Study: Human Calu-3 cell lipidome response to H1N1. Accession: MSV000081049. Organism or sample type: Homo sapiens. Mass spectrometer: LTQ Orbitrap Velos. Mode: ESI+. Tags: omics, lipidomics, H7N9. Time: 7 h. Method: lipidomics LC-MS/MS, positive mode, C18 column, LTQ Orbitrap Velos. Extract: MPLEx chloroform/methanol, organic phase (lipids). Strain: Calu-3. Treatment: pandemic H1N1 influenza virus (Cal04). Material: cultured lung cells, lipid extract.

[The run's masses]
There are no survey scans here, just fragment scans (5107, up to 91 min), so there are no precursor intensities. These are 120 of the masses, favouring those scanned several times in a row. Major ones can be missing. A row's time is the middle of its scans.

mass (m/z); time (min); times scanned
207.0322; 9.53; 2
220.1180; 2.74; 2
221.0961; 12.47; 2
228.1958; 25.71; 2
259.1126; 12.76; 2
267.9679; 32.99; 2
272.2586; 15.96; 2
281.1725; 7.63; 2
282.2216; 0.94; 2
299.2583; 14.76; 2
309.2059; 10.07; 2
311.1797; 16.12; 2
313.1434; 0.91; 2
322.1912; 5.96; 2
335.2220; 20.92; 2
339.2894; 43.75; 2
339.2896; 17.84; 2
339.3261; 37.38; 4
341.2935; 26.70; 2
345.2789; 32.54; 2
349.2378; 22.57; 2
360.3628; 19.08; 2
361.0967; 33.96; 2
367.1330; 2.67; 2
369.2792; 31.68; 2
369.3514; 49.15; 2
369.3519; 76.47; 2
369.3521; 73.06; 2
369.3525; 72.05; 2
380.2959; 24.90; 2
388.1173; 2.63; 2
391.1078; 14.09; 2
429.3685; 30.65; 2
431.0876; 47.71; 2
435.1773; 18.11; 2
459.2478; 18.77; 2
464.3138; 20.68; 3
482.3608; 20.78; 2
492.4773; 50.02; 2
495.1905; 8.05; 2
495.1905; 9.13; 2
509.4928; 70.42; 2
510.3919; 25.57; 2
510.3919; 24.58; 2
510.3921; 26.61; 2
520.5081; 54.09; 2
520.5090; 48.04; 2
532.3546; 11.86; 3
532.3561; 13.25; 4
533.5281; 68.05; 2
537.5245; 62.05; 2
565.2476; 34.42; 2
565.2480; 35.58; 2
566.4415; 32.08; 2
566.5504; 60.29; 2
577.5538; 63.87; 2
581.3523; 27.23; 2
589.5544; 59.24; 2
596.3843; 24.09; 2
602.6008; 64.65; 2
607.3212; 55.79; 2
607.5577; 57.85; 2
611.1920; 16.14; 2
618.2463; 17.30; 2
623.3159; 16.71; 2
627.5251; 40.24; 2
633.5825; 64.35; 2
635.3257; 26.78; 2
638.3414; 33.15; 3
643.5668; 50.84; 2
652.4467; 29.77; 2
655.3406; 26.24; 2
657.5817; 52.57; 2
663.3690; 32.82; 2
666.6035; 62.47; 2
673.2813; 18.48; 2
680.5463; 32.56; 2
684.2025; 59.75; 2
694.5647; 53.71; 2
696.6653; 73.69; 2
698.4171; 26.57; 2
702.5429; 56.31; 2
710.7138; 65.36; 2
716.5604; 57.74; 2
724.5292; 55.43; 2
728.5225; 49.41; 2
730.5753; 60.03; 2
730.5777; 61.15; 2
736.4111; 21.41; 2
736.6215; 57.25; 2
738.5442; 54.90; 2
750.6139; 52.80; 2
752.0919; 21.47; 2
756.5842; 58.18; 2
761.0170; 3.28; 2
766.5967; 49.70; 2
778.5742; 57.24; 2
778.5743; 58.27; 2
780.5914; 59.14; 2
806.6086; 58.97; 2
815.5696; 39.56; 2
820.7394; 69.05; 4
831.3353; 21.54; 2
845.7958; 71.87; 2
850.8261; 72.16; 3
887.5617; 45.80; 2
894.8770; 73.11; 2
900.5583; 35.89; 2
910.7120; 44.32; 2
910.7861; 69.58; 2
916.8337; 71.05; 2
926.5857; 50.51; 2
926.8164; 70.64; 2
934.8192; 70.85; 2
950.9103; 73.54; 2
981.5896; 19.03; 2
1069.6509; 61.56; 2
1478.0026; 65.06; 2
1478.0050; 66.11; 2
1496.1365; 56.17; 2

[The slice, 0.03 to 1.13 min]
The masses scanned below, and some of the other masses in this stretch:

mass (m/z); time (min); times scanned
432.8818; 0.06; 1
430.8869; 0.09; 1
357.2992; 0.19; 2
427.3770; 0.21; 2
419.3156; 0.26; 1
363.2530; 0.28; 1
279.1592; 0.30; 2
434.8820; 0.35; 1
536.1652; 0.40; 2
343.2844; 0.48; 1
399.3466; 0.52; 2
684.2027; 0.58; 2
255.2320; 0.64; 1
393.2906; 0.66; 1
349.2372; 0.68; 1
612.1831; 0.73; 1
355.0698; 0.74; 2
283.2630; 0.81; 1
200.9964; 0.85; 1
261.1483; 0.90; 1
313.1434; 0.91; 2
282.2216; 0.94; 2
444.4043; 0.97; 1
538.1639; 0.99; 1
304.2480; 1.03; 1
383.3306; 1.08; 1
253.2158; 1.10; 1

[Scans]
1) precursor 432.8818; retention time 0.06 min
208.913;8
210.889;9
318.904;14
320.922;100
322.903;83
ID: Reads as inorganic or metal-containing ion. This scan alone may not settle the call.

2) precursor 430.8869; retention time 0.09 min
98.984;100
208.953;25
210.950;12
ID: Reads as inorganic or metal-containing ion.

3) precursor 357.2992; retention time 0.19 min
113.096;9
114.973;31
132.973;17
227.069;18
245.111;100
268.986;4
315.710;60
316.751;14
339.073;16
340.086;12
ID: Tentative composition C21H41O4+. This scan alone may not settle the call. Much of the strong signal is not assigned to this ion.

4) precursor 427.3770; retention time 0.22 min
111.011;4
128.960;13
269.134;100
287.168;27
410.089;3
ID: The ion is C26H51O4+. This scan alone may not settle the call. Much of the strong signal is not assigned to this ion.

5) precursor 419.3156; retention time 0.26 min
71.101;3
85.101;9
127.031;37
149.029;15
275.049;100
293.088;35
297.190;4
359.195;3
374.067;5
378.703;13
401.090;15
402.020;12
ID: Tentative composition C26H43O4+. This scan alone may not settle the call. Much of the strong signal is not assigned to this ion.

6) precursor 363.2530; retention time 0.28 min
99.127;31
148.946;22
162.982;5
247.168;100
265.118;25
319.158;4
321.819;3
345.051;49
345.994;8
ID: Tentative composition C22H35O4+. Much of the strong signal is not assigned to this ion.

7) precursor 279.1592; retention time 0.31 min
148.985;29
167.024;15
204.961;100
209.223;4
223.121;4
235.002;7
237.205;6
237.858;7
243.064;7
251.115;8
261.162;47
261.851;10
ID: The ion is C16H23O4+. This scan alone may not settle the call. Much of the strong signal is not assigned to this ion.

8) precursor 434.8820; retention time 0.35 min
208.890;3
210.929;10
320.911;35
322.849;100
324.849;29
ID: Reads as inorganic or metal-containing ion.

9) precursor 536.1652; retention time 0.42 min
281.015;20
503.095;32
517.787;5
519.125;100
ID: Reads as siloxane background ion. This scan alone may not settle the call.

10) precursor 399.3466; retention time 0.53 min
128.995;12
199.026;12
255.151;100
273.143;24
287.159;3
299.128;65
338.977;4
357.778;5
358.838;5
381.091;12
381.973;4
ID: The ion is C24H47O4+. This scan alone may not settle the call. Much of the strong signal is not assigned to this ion.

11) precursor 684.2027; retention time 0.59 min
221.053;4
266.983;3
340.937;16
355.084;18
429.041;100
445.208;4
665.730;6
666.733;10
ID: Reads as siloxane background ion. This scan alone may not settle the call.

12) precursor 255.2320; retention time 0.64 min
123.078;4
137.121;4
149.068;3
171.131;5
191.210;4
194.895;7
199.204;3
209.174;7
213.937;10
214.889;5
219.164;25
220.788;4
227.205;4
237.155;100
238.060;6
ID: Tentative composition C16H31O2+. Much of the strong signal is not assigned to this ion.

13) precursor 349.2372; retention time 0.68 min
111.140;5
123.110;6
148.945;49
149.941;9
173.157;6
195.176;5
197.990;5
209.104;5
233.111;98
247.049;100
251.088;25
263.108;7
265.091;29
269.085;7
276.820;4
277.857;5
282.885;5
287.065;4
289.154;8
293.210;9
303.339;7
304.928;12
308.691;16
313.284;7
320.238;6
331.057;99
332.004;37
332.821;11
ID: Tentative composition C21H33O4+. This scan alone may not settle the call. Much of the strong signal is not assigned to this ion.

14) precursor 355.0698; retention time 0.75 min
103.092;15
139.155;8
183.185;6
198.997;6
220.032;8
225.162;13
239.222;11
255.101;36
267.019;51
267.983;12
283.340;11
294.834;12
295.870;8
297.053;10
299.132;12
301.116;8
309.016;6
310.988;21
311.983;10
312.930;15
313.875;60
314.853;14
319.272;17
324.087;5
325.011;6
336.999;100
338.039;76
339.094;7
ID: Reads as siloxane background ion. This scan alone may not settle the call.

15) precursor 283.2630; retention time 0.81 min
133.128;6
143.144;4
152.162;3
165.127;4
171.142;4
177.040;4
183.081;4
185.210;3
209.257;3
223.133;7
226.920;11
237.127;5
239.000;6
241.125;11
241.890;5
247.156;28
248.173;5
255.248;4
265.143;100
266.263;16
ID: Tentative composition C18H35O2+. This scan alone may not settle the call. Much of the strong signal is not assigned to this ion.

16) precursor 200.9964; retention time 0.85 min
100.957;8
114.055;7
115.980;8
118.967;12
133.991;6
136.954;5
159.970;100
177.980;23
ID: Reads as inorganic or metal-containing ion.

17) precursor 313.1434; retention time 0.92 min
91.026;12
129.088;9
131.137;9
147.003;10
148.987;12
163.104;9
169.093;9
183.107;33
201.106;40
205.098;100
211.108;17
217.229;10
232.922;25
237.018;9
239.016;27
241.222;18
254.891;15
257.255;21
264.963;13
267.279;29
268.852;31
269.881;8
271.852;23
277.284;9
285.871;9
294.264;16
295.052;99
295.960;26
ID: Tentative composition C19H21O4+. This scan alone may not settle the call. Much of the strong signal is not assigned to this ion.

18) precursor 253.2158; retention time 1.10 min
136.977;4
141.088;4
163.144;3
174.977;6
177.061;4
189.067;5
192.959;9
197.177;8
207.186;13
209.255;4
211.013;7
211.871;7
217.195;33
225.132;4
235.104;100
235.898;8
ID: Tentative composition C16H29O2+. Much of the strong signal is not assigned to this ion.

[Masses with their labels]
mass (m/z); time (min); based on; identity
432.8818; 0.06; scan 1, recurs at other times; probably an inorganic or metal-containing ion (perhaps background, or a peak's tail)
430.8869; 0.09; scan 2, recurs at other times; probably an inorganic or metal-containing ion (perhaps background, or a peak's tail)
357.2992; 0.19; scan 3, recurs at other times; tentatively C21H41O4+ (the spectrum may be mixed) (perhaps background, or a peak's tail)
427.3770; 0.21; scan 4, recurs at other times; probably C26H51O4+ (the spectrum may be mixed) (perhaps background, or a peak's tail)
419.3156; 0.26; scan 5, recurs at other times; tentatively C26H43O4+ (the spectrum may be mixed) (perhaps background, or a peak's tail)
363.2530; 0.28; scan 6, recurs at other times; tentatively C22H35O4+ (the spectrum may be mixed) (perhaps background, or a peak's tail)
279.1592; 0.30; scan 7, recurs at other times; probably C16H23O4+ (the spectrum may be mixed) (perhaps background, or a peak's tail)
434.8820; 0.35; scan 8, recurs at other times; probably an inorganic or metal-containing ion (perhaps background, or a peak's tail)
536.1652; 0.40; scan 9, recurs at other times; probably a siloxane background ion (perhaps background, or a peak's tail)
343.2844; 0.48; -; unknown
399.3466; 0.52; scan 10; probably C24H47O4+ (the spectrum may be mixed)
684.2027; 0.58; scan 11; probably a siloxane background ion
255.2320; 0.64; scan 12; tentatively C16H31O2+ (the spectrum may be mixed)
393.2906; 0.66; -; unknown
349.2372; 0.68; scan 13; tentatively C21H33O4+ (the spectrum may be mixed)
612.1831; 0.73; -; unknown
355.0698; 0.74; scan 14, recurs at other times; probably a siloxane background ion (perhaps background, or a peak's tail)
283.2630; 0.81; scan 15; tentatively C18H35O2+ (the spectrum may be mixed)
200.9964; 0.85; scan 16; probably an inorganic or metal-containing ion
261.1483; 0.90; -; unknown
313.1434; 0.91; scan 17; tentatively C19H21O4+ (the spectrum may be mixed)
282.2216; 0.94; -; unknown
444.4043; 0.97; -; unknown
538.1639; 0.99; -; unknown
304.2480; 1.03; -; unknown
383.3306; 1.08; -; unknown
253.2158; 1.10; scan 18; tentatively C16H29O2+ (the spectrum may be mixed)